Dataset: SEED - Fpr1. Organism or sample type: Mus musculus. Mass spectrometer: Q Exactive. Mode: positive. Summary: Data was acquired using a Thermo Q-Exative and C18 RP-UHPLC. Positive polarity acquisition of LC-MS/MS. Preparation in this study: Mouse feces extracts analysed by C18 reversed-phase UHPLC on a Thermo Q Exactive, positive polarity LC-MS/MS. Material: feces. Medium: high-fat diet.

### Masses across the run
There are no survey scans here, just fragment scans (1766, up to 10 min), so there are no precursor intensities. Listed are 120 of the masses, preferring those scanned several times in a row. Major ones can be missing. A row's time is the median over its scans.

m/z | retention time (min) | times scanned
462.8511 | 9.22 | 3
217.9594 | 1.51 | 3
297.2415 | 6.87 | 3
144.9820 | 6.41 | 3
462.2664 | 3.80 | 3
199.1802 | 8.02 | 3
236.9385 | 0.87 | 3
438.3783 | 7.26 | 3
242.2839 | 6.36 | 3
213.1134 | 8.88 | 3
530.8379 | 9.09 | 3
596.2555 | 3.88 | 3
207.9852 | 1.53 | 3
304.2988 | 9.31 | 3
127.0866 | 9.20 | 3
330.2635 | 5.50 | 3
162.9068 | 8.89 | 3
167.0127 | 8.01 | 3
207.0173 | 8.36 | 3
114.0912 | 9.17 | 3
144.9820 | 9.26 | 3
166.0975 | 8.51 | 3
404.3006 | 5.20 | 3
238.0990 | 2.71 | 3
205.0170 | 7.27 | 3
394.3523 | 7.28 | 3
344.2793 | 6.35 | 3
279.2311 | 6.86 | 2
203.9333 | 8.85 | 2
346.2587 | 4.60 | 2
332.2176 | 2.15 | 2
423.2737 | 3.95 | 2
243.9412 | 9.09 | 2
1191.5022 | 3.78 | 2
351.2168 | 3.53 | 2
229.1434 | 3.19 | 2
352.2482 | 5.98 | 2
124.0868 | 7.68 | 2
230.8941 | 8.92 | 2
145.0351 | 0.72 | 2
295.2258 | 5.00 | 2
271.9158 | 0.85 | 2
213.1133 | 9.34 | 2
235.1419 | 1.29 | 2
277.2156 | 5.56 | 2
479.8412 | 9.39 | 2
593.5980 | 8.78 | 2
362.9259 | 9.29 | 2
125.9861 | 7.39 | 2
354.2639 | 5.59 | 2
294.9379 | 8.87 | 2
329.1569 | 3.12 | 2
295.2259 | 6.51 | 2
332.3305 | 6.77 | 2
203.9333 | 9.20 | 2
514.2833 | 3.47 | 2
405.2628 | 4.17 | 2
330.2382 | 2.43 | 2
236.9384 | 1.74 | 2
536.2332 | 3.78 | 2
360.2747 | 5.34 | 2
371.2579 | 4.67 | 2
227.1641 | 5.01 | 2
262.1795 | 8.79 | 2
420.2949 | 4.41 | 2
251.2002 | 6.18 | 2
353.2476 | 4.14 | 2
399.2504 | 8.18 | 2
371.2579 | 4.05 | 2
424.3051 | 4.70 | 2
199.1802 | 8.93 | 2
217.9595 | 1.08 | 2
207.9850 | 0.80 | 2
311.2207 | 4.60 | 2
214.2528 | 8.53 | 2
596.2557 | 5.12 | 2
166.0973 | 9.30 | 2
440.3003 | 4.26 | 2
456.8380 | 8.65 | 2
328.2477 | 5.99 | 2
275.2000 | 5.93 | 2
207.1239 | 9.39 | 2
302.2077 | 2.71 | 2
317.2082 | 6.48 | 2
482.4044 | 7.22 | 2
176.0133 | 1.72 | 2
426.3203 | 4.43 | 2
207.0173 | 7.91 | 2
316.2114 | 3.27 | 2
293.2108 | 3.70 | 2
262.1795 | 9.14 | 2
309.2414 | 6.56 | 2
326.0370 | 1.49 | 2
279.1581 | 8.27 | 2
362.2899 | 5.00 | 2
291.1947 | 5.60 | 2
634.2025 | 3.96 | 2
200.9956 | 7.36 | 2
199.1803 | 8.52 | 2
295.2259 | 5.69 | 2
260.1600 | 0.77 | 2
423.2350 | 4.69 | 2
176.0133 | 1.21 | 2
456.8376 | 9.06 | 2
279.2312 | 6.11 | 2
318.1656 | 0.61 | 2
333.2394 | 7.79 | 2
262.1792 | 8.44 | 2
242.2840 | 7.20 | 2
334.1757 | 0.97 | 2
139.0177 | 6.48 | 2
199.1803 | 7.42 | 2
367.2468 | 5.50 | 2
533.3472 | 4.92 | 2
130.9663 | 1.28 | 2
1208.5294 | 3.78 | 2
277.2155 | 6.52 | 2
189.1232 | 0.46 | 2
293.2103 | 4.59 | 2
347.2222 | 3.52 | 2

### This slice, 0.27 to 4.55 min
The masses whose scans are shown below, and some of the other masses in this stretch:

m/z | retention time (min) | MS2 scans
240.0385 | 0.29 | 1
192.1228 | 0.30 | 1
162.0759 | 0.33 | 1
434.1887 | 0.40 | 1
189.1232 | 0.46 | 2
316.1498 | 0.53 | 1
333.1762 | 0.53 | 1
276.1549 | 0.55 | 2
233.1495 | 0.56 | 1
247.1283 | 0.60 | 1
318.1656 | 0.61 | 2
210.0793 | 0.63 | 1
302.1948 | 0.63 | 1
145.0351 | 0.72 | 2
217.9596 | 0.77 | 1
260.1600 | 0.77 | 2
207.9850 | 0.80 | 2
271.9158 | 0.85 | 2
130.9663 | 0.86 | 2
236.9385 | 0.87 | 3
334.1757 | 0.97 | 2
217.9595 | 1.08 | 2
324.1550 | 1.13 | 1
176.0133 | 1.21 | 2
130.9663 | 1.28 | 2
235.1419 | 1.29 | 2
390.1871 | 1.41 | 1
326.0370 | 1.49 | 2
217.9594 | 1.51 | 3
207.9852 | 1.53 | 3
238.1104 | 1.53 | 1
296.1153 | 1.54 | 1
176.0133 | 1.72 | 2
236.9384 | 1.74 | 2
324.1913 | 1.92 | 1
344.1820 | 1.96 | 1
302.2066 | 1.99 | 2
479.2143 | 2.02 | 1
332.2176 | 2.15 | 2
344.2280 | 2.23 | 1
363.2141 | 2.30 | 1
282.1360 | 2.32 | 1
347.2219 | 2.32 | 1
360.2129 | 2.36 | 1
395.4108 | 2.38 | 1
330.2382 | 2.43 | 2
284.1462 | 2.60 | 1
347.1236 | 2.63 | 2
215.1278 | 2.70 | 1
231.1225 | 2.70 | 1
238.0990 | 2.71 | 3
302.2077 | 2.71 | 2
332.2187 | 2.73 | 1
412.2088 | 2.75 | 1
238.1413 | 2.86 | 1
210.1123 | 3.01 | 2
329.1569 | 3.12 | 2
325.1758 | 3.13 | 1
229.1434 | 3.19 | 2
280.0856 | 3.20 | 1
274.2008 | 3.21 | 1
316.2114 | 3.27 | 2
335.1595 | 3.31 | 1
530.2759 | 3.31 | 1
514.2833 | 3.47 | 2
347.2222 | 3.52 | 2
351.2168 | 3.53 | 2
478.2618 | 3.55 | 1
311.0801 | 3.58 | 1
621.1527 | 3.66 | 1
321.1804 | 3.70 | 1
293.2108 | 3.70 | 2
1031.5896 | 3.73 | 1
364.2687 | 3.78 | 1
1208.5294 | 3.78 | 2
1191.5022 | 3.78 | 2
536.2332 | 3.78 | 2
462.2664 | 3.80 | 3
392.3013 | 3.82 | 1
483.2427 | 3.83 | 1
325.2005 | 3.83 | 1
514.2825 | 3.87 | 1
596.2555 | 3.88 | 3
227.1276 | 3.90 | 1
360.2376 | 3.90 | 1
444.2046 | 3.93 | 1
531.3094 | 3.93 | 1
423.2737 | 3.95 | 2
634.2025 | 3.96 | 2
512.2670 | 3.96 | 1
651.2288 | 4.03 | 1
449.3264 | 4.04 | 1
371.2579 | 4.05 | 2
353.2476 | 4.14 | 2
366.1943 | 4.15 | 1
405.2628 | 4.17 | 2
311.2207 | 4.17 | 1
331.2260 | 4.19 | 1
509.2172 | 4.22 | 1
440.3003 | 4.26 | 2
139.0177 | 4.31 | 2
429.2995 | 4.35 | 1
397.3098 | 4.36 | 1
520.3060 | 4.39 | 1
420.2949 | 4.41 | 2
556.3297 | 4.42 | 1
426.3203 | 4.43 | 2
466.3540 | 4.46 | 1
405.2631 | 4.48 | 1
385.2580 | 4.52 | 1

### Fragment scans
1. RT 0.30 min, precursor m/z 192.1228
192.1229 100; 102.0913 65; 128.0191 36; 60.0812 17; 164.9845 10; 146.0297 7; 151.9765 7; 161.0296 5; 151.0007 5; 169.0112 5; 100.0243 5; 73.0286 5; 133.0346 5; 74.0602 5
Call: Composition C8H18NO4+; not identified further.
Ranked candidates for C8H18NO4 [M]+:
  C[N+](C)(C)CC1OC(O)C(O)C1O (in silico) (7%)
  C[N+](C)(C)CC(O)C(O)C(O)C=O (in silico) (6%)
  not listed (87%)
Fragment ions:
  192.1229 C8H18NO4+ (precursor)
  102.0913 C5H12NO+ (loss of C3H6O3)
  74.0602 C3H8NO+
  73.0286 C3H5O2+
  60.0812 C3H10N+

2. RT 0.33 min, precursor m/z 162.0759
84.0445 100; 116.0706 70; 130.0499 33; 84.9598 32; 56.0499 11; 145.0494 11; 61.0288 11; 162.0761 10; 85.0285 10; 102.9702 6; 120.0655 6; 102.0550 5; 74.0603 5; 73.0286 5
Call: C6H12NO4+; most likely C6H11NO4 as [M+H]+. No structure assigned.
Ranked candidates for C6H11NO4 [M+H]+:
  Glutamic acid gamma methyl ester, COC(=O)CCC(N)C(=O)O (11%)
  Aminoadipate, NC(CCCC(=O)O)C(=O)O (6%)
  not listed (83%)
Fragment ions:
  162.0761 C6H12NO4+ (precursor)
  145.0494 C6H9O4+ (loss of NH3)
  130.0499 C5H8NO3+ (loss of CH4O)
  120.0655 C4H10NO3+ (loss of C2H2O)
  116.0706 C5H10NO2+ (loss of CH2O2)
  102.0550 C4H8NO2+ (loss of C2H4O2)
  85.0285 C4H5O2+ (loss of C2H7NO2)
  84.0445 C4H6NO+ (loss of C2H6O3)
  74.0603 C3H8NO+ (loss of C3H4O3)
  73.0286 C3H5O2+ (loss of C3H7NO2)
  61.0288 C2H5O2+
  56.0499 C3H6N+

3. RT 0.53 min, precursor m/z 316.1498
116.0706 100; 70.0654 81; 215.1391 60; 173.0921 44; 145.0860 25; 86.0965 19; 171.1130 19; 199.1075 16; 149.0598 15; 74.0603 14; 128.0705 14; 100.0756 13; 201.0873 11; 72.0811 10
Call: C13H22N3O6+; most likely C13H21N3O6 as [M+H]+. No structure assigned.
Fragment ions:
  215.1391 C10H19N2O3+
  201.0873 C8H13N2O4+
  199.1075 C9H15N2O3+
  173.0921 C7H13N2O3+
  171.1130 C8H15N2O2+
  149.0598 C9H9O2+
  145.0860 C7H13O3+
  128.0705 C6H10NO2+
  116.0706 C5H10NO2+
  100.0756 C5H10NO+
  86.0965 C5H12N+
  74.0603 C3H8NO+
  72.0811 C4H10N+
  70.0654 C4H8N+

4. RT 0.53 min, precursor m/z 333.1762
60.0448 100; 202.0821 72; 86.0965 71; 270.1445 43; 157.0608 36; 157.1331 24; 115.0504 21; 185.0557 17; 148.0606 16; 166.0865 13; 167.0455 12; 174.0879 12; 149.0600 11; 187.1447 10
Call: [M+H]+ of C13H24N4O6; a weak lead is Leu-Asn-Ser, CC(C)CC(N)C(=O)NC(CC(N)=O)C(=O)NC(CO)C(=O)O or something close to it.
Fragment ions:
  270.1445 C12H20N3O4+ (loss of CH5NO2)
  202.0821 C7H12N3O4+
  187.1447 C9H19N2O2+
  185.0557 C7H9N2O4+
  174.0879 C6H12N3O3+
  167.0455 C7H7N2O3+
  166.0865 C9H12NO2+
  157.1331 C8H17N2O+
  157.0608 C6H9N2O3+
  149.0600 C9H9O2+
  148.0606 C5H10NO4+
  115.0504 C4H7N2O2+
  86.0965 C5H12N+
  60.0448 C2H6NO+

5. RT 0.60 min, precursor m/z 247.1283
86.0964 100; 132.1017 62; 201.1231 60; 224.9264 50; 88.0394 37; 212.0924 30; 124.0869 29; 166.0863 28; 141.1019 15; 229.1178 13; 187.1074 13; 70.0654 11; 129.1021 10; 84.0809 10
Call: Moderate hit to aspartylleucine, CC(C)CC(NC(=O)C(N)CC(=O)O)C(=O)O; C10H18N2O5 as [M+H]+. The formula is firmer than the structure.
Fragment ions:
  229.1178 C10H17N2O4+ (loss of H2O)
  212.0924 C10H14NO4+ (loss of H2O + NH3)
  201.1231 C9H17N2O3+ (loss of CH2O2)
  187.1074 C8H15N2O3+ (loss of C2H4O2)
  166.0863 C9H12NO2+
  141.1019 C7H13N2O+
  132.1017 C6H14NO2+
  129.1021 C6H13N2O+
  88.0394 C3H6NO2+
  86.0964 C5H12N+
  84.0809 C5H10N+
  70.0654 C4H8N+

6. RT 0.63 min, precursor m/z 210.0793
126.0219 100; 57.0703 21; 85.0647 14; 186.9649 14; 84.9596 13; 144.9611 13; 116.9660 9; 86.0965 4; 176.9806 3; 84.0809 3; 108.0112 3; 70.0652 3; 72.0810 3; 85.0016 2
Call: C7H16NO4S+; most likely C7H15NO4S as [M+H]+. No structure assigned.
Ranked candidates for C7H15NO4S [M+H]+:
  CC(C)CC(=O)NCCS(=O)(=O)O (in silico) (10%)
  Tau-C5:0, CCCCC(=O)NCCS(=O)(=O)O (in silico) (7%)
  not listed (83%)
Fragment ions:
  126.0219 C2H8NO3S+ (loss of C5H8O)
  86.0965 C5H12N+
  85.0647 C5H9O+
  57.0703 C4H9+

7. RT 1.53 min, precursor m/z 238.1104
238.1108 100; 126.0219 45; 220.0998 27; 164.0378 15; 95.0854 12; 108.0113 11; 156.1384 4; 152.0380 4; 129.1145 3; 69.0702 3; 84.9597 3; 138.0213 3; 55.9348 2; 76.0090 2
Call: Composition C9H20NO4S+; not identified further.
Fragment ions:
  238.1108 C9H20NO4S+ (precursor)
  220.0998 C9H18NO3S+ (loss of H2O)
  164.0378 C5H10NO3S+ (loss of C4H10O)
  156.1384 C9H18NO+ (loss of H2O3S)
  152.0380 C4H10NO3S+ (loss of C5H10O)
  138.0213 C3H8NO3S+
  126.0219 C2H8NO3S+
  108.0113 C2H6NO2S+
  95.0854 C7H11+
  69.0702 C5H9+

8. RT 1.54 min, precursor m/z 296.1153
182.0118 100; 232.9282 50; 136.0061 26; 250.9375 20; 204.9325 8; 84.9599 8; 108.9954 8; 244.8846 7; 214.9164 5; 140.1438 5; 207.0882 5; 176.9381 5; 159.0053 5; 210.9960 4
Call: C11H22NO6S+; most likely C11H21NO6S as [M+H]+. No structure assigned. A better scan would help confirm this.
Ranked candidates for C11H21NO6S [M+H]+:
  CCCCCC(=O)CC(NCCS(=O)(=O)O)C(=O)O (in silico) (13%)
  not listed (87%)
Fragment ions:
  182.0118 C4H8NO5S+
  140.1438 C9H18N+
  136.0061 C3H6NO3S+
  108.9954 C2H5O3S+

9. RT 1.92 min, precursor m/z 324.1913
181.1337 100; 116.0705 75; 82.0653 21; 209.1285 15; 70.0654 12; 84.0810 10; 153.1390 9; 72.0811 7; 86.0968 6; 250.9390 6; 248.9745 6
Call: C16H26N3O4+; most likely C16H25N3O4 as [M+H]+. No structure assigned.
Fragment ions:
  209.1285 C11H17N2O2+
  181.1337 C10H17N2O+
  153.1390 C9H17N2+
  116.0705 C5H10NO2+
  86.0968 C5H12N+
  84.0810 C5H10N+
  82.0653 C5H8N+
  72.0811 C4H10N+
  70.0654 C4H8N+

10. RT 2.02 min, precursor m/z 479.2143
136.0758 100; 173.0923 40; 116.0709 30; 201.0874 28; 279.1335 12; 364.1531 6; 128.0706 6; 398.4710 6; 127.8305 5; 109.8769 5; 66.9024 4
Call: C22H31N4O8+; most likely C22H30N4O8 as [M+H]+. No structure assigned.
Fragment ions:
  279.1335 C14H19N2O4+
  201.0874 C8H13N2O4+
  173.0923 C7H13N2O3+
  136.0758 C8H10NO+
  128.0706 C6H10NO2+
  116.0709 C5H10NO2+

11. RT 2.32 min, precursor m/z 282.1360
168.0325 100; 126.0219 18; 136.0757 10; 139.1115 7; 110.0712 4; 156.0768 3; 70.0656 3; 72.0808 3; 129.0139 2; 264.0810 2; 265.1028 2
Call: Fragments with one fitting formula: 139.1115 C9H15O+, 136.0757 C8H10NO+. Candidate ion formulas, none certain: C14H21ClN3O+ 0.30; C13H21N3O2P+ 0.08. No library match.

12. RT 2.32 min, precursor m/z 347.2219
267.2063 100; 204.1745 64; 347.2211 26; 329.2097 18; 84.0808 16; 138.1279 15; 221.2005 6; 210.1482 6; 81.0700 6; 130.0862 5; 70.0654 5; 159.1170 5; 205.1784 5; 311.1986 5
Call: Fragments with one fitting formula: 159.1170 C12H15+, 138.1279 C9H16N+, 130.0862 C6H12NO2+, 84.0808 C5H10N+, 81.0700 C6H9+, 70.0654 C4H8N+. Formula: undetermined. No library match.

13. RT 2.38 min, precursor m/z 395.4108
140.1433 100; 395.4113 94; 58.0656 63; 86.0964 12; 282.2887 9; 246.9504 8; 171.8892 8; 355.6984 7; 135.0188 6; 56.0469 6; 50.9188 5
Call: [M+H]+ of C24H50N4, probably HALS: 61260-55-7, CC1(C)CC(NCCCCCCNC2CC(C)(C)NC(C)(C)C2)CC(C)(C)N1.
Ranked candidates for C24H50N4 [M+H]+:
  HALS: 61260-55-7, CC1(C)CC(NCCCCCCNC2CC(C)(C)NC(C)(C)C2)CC(C)(C)N1 (76%)
  CC1NC(C)(C)CC(NCCCCCCNC2CC(C)(C)NC(C)C2C)C1C (3%)
  CCCCCC(N)N(C1CC(C)(C)NC(C)(C)C1)C1CC(C)(C)NC(C)(C)C1 (3%)
  not listed (18%)
Fragment ions:
  395.4113 C24H51N4+ (precursor)
  140.1433 C9H18N+
  86.0964 C5H12N+
  58.0656 C3H8N+

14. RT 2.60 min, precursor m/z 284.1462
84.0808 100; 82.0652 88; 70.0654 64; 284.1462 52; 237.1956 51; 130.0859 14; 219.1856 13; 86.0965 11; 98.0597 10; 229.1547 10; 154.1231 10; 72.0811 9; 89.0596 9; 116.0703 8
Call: Fragments with one fitting formula: 154.1231 C9H16NO+, 116.0703 C5H10NO2+, 89.0596 C4H9O2+, 86.0965 C5H12N+, 84.0808 C5H10N+, 82.0652 C5H8N+, 72.0811 C4H10N+, 70.0654 C4H8N+. Candidate ion formulas, none certain: C18H22NS+ 0.31. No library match.

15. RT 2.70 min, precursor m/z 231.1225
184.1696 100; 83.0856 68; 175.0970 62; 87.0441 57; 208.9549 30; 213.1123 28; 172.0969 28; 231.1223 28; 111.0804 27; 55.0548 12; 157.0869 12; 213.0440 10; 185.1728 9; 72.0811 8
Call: Tentative composition C11H19O5+.
Ranked candidates for C11H18O5 [M+H]+:
  8-(oxiran-2-ylmethoxy)-8-oxooctanoic acid, O=C(O)CCCCCCC(=O)OCC1CO1 (33%)
  O=C1CCCCCCC(=O)OC(CO)CO1 (in silico) (3%)
  not listed (64%)
Fragment ions:
  231.1223 C11H19O5+ (precursor)
  213.1123 C11H17O4+ (loss of H2O)
  175.0970 C8H15O4+ (loss of C3H4O)
  157.0869 C8H13O3+ (loss of C3H6O2)
  111.0804 C7H11O+
  87.0441 C4H7O2+
  83.0856 C6H11+
  55.0548 C4H7+

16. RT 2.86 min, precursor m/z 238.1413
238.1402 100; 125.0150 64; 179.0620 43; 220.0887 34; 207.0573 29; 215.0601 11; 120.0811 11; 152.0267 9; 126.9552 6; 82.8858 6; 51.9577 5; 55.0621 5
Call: Composition C11H21NNaO3+; not identified further. This ion alone may not settle the call. Much of the strong signal is not assigned to this ion.

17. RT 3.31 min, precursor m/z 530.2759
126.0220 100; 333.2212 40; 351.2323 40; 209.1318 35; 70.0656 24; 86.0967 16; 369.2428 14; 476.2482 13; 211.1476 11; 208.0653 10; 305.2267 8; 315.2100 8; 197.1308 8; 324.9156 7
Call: Tentative composition C26H44NO8S+. Likely class: Steroids and steroid derivatives.
Fragment ions:
  476.2482 C26H38NO5S+ (loss of 3 H2O)
  369.2428 C24H33O3+
  351.2323 C24H31O2+
  333.2212 C24H29O+
  315.2100 C24H27+
  305.2267 C23H29+
  211.1476 C16H19+
  209.1318 C16H17+
  126.0220 C2H8NO3S+
  86.0967 C5H12N+
  70.0656 C4H8N+

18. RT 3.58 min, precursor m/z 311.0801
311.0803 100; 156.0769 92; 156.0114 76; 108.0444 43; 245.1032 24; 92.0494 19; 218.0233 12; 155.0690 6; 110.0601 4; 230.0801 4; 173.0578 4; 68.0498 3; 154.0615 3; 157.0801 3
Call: Neutral formula C12H14N4O4S ([M+H]+); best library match Sulfadimethoxine, SMILES COc1cc(NS(=O)(=O)c2ccc(N)cc2)nc(OC)n1. The isomer Sulfadoxine (COc1ncnc(NS(=O)(=O)c2ccc(N)cc2)c1OC) fits about as well.
Fragment ions:
  311.0803 C12H15N4O4S+ (precursor)
  245.1032 C12H13N4O2+ (loss of H2O2S)
  218.0233 C6H8N3O4S+ (loss of C6H7N)
  156.0769 C6H10N3O2+
  156.0114 C6H6NO2S+
  154.0615 C6H8N3O2+
  110.0601 C6H8NO+
  108.0444 C6H6NO+
  92.0494 C6H6N+

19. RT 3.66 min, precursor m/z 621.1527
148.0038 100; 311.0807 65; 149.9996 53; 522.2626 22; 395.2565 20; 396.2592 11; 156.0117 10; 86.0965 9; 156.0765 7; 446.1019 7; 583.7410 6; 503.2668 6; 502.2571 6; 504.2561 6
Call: Elutes with scan 18, and together they fit one molecule, C12H14N4O4S, as [M+H]+ there and [2M+H]+ here. That would make the ion C24H29N8O8S2+.
Fragment ions:
  156.0765 C6H10N3O2+
  156.0117 C6H6NO2S+
  86.0965 C5H12N+

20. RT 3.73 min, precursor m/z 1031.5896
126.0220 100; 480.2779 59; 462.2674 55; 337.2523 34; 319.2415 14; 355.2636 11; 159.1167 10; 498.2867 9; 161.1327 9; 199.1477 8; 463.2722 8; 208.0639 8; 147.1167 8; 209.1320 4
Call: Composition C52H91N2O14S2+; not identified further.
Fragment ions:
  480.2779 C26H42NO5S+
  462.2674 C26H40NO4S+
  355.2636 C24H35O2+
  208.0639 C7H14NO4S+
  199.1477 C15H19+
  161.1327 C12H17+
  159.1167 C12H15+
  147.1167 C11H15+
  126.0220 C2H8NO3S+

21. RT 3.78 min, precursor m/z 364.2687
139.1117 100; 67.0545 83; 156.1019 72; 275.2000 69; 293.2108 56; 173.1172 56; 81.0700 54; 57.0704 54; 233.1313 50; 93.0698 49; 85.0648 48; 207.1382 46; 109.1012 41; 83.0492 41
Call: Composition C18H38NO6+; not identified further.
Fragment ions:
  293.2108 C18H29O3+
  275.2000 C18H27O2+
  173.1172 C9H17O3+
  156.1019 C8H14NO2+
  139.1117 C9H15O+
  109.1012 C8H13+
  93.0698 C7H9+
  85.0648 C5H9O+
  83.0492 C5H7O+
  81.0700 C6H9+
  67.0545 C5H7+
  57.0704 C4H9+

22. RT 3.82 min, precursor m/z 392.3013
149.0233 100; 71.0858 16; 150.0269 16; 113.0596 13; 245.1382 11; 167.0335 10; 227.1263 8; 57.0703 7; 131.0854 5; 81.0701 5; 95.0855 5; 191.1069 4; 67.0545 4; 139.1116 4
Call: Fragments with one fitting formula: 131.0854 C10H11+, 113.0596 C6H9O2+, 71.0858 C5H11+, 57.0703 C4H9+. Formula: undetermined. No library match.

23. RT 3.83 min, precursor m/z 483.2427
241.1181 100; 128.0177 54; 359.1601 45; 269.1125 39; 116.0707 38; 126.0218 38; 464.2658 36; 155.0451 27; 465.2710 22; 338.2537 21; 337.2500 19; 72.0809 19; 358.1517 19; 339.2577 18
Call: Fragments with one fitting formula: 155.0451 C6H7N2O3+, 116.0707 C5H10NO2+, 72.0809 C4H10N+. Formula: undetermined. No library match.

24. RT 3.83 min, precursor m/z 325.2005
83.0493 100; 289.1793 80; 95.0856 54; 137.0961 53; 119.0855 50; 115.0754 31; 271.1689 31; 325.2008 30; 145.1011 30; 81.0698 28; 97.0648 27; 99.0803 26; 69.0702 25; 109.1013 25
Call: Composition C18H29O5+; not identified further.
Fragment ions:
  325.2008 C18H29O5+ (precursor)
  289.1793 C18H25O3+ (loss of 2 H2O)
  271.1689 C18H23O2+ (loss of 3 H2O)
  145.1011 C11H13+
  137.0961 C9H13O+
  119.0855 C9H11+
  115.0754 C6H11O2+
  109.1013 C8H13+
  99.0803 C6H11O+
  97.0648 C6H9O+
  95.0856 C7H11+
  83.0493 C5H7O+
  81.0698 C6H9+
  69.0702 C5H9+

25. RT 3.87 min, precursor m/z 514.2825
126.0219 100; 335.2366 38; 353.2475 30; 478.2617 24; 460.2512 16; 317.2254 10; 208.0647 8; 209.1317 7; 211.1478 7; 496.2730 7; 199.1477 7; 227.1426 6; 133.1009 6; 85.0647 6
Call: C26H44NO7S+; most likely C26H43NO7S as [M+H]+. No structure assigned.
Ranked candidates for C26H43NO7S [M+H]+:
  CC(CCC(=O)NCCS(=O)(=O)O)C1CCC2C3C(=O)C(O)C4CC(O)CCC4(C)C3CCC12C (in silico) (11%)
  7-oxo-taurodeoxycholate, CC(CCC(=O)NCCS(=O)(=O)O)C1CCC2C3C(=O)CC4CC(O)CCC4(C)C3CC(O)C12C (6%)
  not listed (83%)
Fragment ions:
  496.2730 C26H42NO6S+ (loss of H2O)
  478.2617 C26H40NO5S+ (loss of 2 H2O)
  460.2512 C26H38NO4S+ (loss of 3 H2O)
  353.2475 C24H33O2+
  335.2366 C24H31O+
  317.2254 C24H29+
  227.1426 C16H19O+
  211.1478 C16H19+
  209.1317 C16H17+
  208.0647 C7H14NO4S+
  199.1477 C15H19+
  133.1009 C10H13+
  126.0219 C2H8NO3S+
  85.0647 C5H9O+

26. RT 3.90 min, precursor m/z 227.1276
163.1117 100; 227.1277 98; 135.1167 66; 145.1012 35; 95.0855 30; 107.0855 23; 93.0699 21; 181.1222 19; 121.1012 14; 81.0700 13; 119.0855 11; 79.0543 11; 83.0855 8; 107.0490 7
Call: Level 3: related to the [M+H]+ ion of Dodecanedioic acid, O=C(O)CCCCCCCCCCC(=O)O, with -H4 (-4.0313 Da). That gives C12H18O4 ([M+H]+). The formula is firmer than the structure.
Fragment ions:
  227.1277 C12H19O4+ (precursor)
  181.1222 C11H17O2+ (loss of CH2O2)
  163.1117 C11H15O+ (loss of CH2O2 + H2O)
  145.1012 C11H13+
  135.1167 C10H15+ (loss of C2H4O4)
  121.1012 C9H13+
  119.0855 C9H11+
  107.0855 C8H11+
  107.0490 C7H7O+
  95.0855 C7H11+
  93.0699 C7H9+
  83.0855 C6H11+
  81.0700 C6H9+
  79.0543 C6H7+

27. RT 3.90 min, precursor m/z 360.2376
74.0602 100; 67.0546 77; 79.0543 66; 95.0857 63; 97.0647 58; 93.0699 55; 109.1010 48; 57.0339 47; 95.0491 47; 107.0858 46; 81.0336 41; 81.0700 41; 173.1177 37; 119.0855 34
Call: Composition C18H34NO6+; not identified further.
Fragment ions:
  173.1177 C9H17O3+
  119.0855 C9H11+
  109.1010 C8H13+
  107.0858 C8H11+
  97.0647 C6H9O+
  95.0857 C7H11+
  95.0491 C6H7O+
  93.0699 C7H9+
  81.0700 C6H9+
  81.0336 C5H5O+
  79.0543 C6H7+
  67.0546 C5H7+
  57.0339 C3H5O+

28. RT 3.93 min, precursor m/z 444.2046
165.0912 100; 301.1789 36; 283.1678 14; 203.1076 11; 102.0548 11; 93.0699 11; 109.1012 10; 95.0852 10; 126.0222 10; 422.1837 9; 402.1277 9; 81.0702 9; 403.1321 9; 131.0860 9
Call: Fragments with one fitting formula: 131.0860 C10H11+, 109.1012 C8H13+, 102.0548 C4H8NO2+, 95.0852 C7H11+, 93.0699 C7H9+, 81.0702 C6H9+. Candidate ion formulas, none certain: C23H31N3O4P+ 0.09. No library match.

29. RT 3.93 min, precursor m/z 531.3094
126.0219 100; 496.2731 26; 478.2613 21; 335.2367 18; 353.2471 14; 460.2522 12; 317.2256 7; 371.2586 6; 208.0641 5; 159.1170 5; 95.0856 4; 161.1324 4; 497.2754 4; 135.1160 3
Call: Comes out with scan 25, and the two masses fit one molecule, C26H43NO7S, as [M+H]+ there and [M+NH4]+ here. That would make the ion C26H47N2O7S+.
Fragment ions:
  496.2731 C26H42NO6S+ (loss of H2O + NH3)
  478.2613 C26H40NO5S+ (loss of 2 H2O + NH3)
  460.2522 C26H38NO4S+
  371.2586 C24H35O3+
  161.1324 C12H17+
  159.1170 C12H15+
  135.1160 C10H15+
  126.0219 C2H8NO3S+
  95.0856 C7H11+

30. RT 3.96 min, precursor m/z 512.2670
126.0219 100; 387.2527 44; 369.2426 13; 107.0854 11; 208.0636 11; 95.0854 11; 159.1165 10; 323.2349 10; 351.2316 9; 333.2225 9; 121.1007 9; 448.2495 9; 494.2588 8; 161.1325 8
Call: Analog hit: taurohyocholic acid | CC(CCC(=O)NCCS(=O)(=O)O)C1CCC2C3C(O)C(O)C4CC(O)CCC4(C)C3CCC12C | [M+H-2H2O]+ | delta +31.9898 | +O2. That gives C26H42NO7S+. Suggests two more oxygens. The scaffold is a hypothesis.
Fragment ions:
  494.2588 C26H40NO6S+ (loss of H2O)
  387.2527 C24H35O4+
  369.2426 C24H33O3+
  351.2316 C24H31O2+
  208.0636 C7H14NO4S+
  161.1325 C12H17+
  159.1165 C12H15+
  126.0219 C2H8NO3S+
  121.1007 C9H13+
  107.0854 C8H11+
  95.0854 C7H11+

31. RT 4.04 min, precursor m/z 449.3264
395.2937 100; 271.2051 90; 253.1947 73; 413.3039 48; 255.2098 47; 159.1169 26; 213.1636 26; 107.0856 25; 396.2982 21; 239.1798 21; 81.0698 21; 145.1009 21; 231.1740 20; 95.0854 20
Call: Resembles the [M+H-H2O]+ spectrum of a known compound (CC(CCC(O)CCO)C1CCC2C3C(O)CC4CC(O)CCC4(C)C3CC(O)C12C, m/z 421.3312); the precursor differs by +CO. Ion formula C27H45O5+. The link is tentative.
Fragment ions:
  413.3039 C27H41O3+ (loss of 2 H2O)
  395.2937 C27H39O2+ (loss of 3 H2O)
  271.2051 C19H27O+
  255.2098 C19H27+
  239.1798 C18H23+
  213.1636 C16H21+
  159.1169 C12H15+
  145.1009 C11H13+
  107.0856 C8H11+
  95.0854 C7H11+

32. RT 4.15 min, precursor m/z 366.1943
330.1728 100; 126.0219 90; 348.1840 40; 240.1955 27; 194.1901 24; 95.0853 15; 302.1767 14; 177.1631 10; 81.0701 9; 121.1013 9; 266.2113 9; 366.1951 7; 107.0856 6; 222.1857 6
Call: C16H32NO6S+; most likely C16H31NO6S as [M+H]+. No structure assigned.
Ranked candidates for C16H31NO6S [M+H]+:
  O=C(O)CCCCCCCCCCCCC(=O)NCCS(=O)(=O)O (in silico) (18%)
  not listed (82%)
Fragment ions:
  366.1951 C16H32NO6S+ (precursor)
  348.1840 C16H30NO5S+ (loss of H2O)
  330.1728 C16H28NO4S+ (loss of 2 H2O)
  266.2113 C16H28NO2+
  240.1955 C14H26NO2+
  222.1857 C14H24NO+
  194.1901 C13H24N+
  177.1631 C13H21+
  126.0219 C2H8NO3S+
  121.1013 C9H13+
  107.0856 C8H11+
  95.0853 C7H11+
  81.0701 C6H9+

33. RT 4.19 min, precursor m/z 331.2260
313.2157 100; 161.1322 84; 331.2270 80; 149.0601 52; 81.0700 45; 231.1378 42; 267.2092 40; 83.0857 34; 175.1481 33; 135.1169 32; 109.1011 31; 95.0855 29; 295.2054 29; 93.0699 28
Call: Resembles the [M+H-H2O]+ spectrum of Androsterone (CC12CCC3C(CCC4CC(O)CCC43C)C1CCC2=O, m/z 273.2213); the precursor differs by +C2H2O2. That gives C21H31O3+. The formula is firmer than the structure.
Fragment ions:
  331.2270 C21H31O3+ (precursor)
  313.2157 C21H29O2+ (loss of H2O)
  231.1378 C15H19O2+
  175.1481 C13H19+
  161.1322 C12H17+
  149.0601 C9H9O2+
  135.1169 C10H15+
  109.1011 C8H13+
  95.0855 C7H11+
  93.0699 C7H9+
  83.0857 C6H11+
  81.0700 C6H9+

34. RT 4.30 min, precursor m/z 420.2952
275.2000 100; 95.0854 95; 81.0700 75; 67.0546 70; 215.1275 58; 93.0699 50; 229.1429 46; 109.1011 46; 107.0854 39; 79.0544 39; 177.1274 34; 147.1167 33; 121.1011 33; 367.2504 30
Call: C21H42NO7+; most likely C21H38O7 as [M+NH4]+. No structure assigned.
Fragment ions:
  275.2000 C18H27O2+
  229.1429 C12H21O4+
  215.1275 C11H19O4+
  177.1274 C12H17O+
  147.1167 C11H15+
  121.1011 C9H13+
  109.1011 C8H13+
  107.0854 C8H11+
  95.0854 C7H11+
  93.0699 C7H9+
  81.0700 C6H9+
  79.0544 C6H7+
  67.0546 C5H7+

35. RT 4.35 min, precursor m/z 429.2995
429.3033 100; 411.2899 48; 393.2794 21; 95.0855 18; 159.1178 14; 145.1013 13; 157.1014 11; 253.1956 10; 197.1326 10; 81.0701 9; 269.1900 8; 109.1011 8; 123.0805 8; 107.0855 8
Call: Level 3: related to the [M+H-2H2O]+ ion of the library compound, CC(CCCC(CO)C(=O)O)C1CCC2C3C(O)CC4CC(O)CCC4(C)C3CC(O)C12C, with -H2 (-2.0157 Da). That gives C27H41O4+. The formula is firmer than the structure.
Fragment ions:
  429.3033 C27H41O4+ (precursor)
  411.2899 C27H39O3+ (loss of H2O)
  393.2794 C27H37O2+ (loss of 2 H2O)
  253.1956 C19H25+
  197.1326 C15H17+
  159.1178 C12H15+
  157.1014 C12H13+
  145.1013 C11H13+
  109.1011 C8H13+
  107.0855 C8H11+
  95.0855 C7H11+

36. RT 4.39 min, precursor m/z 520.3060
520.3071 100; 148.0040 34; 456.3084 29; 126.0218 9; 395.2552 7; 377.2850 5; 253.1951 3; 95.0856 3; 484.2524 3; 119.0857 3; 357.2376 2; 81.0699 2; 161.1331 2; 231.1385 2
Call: C27H47NNaO5S+; most likely C27H47NO5S as [M+Na]+. No structure assigned.
Ranked candidates for C27H47NO5S [M+Na]+:
  CC(CCC(=O)NCCS(=O)(=O)O)C1CCC2C1(C)CCC1C3(C)CCCCC3CC(O)C12C (10%)
  COC1CCC2(C)C(CCC3C2CCC2(C)C(C(C)CCC(=O)NCCS(=O)(=O)O)CCC32)C1 (in silico) (7%)
  CC1CCC2(C)C(C1)CC(O)C1C2CCC2(C)C(C(C)CCC(=O)NCCS(=O)(=O)O)CCC12 (5%)
  CC(CCCC(=O)NCCS(=O)(=O)O)C1CCC2C3CCC4CC(O)CCC4(C)C3CCC12C (in silico) (4%)
  CC(CCC(=O)NCCS(=O)(=O)O)C1CCC2C3CC(C)C4CC(O)CCC4(C)C3CCC12C (4%)
  not listed (70%)
Fragment ions:
  520.3071 C27H47NNaO5S+ (precursor)
  456.3084 C26H43NNaO4+ (loss of CH4OS)
  377.2850 C22H42NaOS+
  231.1385 C15H19O2+
  161.1331 C12H17+
  148.0040 C2H7NNaO3S+
  126.0218 C2H8NO3S+
  119.0857 C9H11+
  95.0856 C7H11+
  81.0699 C6H9+

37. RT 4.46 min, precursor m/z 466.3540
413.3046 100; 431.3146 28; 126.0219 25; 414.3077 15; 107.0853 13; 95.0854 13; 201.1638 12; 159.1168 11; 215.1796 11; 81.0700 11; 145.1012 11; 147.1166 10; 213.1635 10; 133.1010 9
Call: Level 3: related to the [M+NH4]+ ion of ChenoDeoxyCholic acid, CC(CCC(=O)O)C1CCC2C3C(O)CC4CC(O)CCC4(C)C3CCC12C, with +C3H4O (+56.0262 Da). Formula C27H44O5, [M+NH4]+. The link is tentative.
Fragment ions:
  431.3146 C27H43O4+ (loss of H2O + NH3)
  413.3046 C27H41O3+ (loss of 2 H2O + NH3)
  215.1796 C16H23+
  201.1638 C15H21+
  159.1168 C12H15+
  147.1166 C11H15+
  145.1012 C11H13+
  133.1010 C10H13+
  107.0853 C8H11+
  95.0854 C7H11+
  81.0700 C6H9+

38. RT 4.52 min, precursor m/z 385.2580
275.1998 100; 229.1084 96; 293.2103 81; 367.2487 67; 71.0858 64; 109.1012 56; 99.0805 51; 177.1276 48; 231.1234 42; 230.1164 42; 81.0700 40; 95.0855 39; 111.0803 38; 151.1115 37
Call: Composition C21H37O6+; not identified further.
Fragment ions:
  367.2487 C21H35O5+ (loss of H2O)
  293.2103 C18H29O3+ (loss of C3H8O3)
  275.1998 C18H27O2+
  231.1234 C11H19O5+
  177.1276 C12H17O+
  151.1115 C10H15O+
  111.0803 C7H11O+
  109.1012 C8H13+
  99.0805 C6H11O+
  95.0855 C7H11+
  81.0700 C6H9+
  71.0858 C5H11+

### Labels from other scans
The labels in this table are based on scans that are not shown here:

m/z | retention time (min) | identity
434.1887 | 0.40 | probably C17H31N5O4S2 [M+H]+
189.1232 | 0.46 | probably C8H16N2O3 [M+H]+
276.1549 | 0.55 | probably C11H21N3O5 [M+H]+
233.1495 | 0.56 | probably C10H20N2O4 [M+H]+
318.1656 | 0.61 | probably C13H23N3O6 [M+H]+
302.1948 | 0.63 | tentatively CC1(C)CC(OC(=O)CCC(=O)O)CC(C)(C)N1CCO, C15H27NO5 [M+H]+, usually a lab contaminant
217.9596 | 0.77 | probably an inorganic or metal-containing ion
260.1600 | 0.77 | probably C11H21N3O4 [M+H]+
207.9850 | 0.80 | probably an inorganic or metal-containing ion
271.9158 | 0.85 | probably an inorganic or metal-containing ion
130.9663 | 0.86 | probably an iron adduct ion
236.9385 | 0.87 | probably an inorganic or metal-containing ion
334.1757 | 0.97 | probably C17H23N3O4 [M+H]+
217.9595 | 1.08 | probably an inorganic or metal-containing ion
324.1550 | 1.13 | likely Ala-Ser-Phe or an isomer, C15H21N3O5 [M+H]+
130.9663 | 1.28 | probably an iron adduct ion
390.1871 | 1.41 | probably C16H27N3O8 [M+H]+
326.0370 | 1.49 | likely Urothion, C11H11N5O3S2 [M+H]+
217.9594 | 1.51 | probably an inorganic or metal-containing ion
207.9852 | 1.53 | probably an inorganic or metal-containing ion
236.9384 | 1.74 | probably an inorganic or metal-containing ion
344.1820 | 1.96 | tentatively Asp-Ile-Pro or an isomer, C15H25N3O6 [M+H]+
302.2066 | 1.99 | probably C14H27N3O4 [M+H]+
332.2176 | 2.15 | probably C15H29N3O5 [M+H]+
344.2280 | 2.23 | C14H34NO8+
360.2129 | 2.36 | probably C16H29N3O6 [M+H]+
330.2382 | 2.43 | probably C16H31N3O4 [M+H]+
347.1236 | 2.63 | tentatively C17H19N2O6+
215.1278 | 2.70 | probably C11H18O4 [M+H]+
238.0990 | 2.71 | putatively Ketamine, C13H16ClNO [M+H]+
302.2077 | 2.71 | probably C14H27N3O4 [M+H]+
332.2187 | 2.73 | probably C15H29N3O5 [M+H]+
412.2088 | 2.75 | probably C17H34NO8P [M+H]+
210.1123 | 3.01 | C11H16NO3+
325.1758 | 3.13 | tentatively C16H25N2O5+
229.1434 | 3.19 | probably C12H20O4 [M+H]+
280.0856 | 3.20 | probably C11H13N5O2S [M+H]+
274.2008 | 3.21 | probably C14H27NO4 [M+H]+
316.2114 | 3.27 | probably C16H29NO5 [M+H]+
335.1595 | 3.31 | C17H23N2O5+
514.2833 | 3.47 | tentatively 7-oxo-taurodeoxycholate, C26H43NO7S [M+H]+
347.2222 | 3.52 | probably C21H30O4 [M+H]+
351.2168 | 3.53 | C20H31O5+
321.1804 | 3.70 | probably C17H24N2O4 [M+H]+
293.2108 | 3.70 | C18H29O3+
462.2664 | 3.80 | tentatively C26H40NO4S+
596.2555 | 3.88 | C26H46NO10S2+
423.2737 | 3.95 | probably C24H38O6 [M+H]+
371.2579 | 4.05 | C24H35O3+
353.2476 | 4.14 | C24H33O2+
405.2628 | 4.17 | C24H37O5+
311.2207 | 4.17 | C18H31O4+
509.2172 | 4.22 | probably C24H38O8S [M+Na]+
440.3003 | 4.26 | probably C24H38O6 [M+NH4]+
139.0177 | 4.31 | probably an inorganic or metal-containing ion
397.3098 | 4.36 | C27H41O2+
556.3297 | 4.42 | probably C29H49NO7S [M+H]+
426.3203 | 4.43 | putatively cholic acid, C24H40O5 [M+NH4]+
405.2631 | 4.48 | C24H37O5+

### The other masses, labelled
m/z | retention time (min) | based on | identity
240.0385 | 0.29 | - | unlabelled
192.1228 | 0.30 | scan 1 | C8H18NO4+
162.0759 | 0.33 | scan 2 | probably C6H11NO4 [M+H]+
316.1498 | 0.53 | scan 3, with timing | probably [M+H-NH3]+ of the molecule that gives 333.1762 (tentatively Leu-Asn-Ser or an isomer)
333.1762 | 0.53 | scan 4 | tentatively Leu-Asn-Ser or an isomer, C13H24N4O6 [M+H]+
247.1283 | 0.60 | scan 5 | tentatively aspartylleucine or an isomer, C10H18N2O5 [M+H]+
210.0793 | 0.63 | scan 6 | probably C7H15NO4S [M+H]+
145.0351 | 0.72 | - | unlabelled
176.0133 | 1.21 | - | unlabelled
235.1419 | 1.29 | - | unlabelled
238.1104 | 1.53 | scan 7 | C9H20NO4S+
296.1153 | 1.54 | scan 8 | probably C11H21NO6S [M+H]+
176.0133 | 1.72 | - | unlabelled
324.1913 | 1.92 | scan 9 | probably C16H25N3O4 [M+H]+
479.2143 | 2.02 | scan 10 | probably C22H30N4O8 [M+H]+
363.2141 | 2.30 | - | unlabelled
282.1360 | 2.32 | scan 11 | unlabelled
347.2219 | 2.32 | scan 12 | unlabelled
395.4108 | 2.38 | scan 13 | likely HALS: 61260-55-7, C24H50N4 [M+H]+, usually a lab contaminant
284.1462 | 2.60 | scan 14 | unlabelled
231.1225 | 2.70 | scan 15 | tentatively C11H19O5+
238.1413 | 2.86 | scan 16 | probably C11H21NNaO3+ (the spectrum may be mixed)
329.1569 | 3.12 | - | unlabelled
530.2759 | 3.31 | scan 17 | tentatively C26H44NO8S+
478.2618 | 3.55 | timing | probably [M+H-2H2O]+ of the molecule that gives 514.2833 (tentatively 7-oxo-taurodeoxycholate)
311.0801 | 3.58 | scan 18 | putatively Sulfadimethoxine or an isomer, C12H14N4O4S [M+H]+, often an added standard
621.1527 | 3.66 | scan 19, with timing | probably [2M+H]+ of the molecule that gives 311.0801 (putatively Sulfadimethoxine or an isomer), often an added standard
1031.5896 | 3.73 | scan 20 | C52H91N2O14S2+
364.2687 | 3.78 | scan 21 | C18H38NO6+
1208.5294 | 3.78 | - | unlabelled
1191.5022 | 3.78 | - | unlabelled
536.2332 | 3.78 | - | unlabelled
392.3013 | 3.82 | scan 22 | unlabelled
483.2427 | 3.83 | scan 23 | unlabelled
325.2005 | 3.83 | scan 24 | C18H29O5+
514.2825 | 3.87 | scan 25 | probably C26H43NO7S [M+H]+
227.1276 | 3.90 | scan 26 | probably C12H18O4 [M+H]+
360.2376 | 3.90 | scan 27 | C18H34NO6+
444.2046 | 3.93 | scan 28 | unlabelled
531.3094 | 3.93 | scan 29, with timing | probably [M+NH4]+ of the molecule that gives 514.2825 (C26H43NO7S)
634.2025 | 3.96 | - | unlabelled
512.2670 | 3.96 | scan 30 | C26H42NO7S+
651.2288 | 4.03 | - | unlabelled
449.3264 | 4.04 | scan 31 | C27H45O5+
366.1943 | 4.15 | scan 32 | probably C16H31NO6S [M+H]+
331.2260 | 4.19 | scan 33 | C21H31O3+
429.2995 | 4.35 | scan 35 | C27H41O4+
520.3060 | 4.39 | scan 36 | probably C27H47NO5S [M+Na]+
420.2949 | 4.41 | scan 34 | probably C21H38O7 [M+NH4]+
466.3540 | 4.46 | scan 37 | probably C27H44O5 [M+NH4]+
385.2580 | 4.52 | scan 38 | C21H37O6+

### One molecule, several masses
- At 0.53 min, 2 masses probably come from one molecule, tentatively Leu-Asn-Ser or an isomer (C13H24N4O6): 333.1762 [M+H]+ and 316.1498 [M+H-NH3]+.
- At 3.47 min, 2 masses probably come from one molecule, tentatively 7-oxo-taurodeoxycholate (C26H43NO7S): 514.2833 [M+H]+ and 478.2618 [M+H-2H2O]+.
- At 3.58 min, 2 masses probably come from one molecule, putatively Sulfadimethoxine or an isomer (C12H14N4O4S), often an added standard: 311.0801 [M+H]+ and 621.1527 [2M+H]+.
- At 3.87 min, 2 masses probably come from one molecule, C26H43NO7S: 514.2825 [M+H]+ and 531.3094 [M+NH4]+.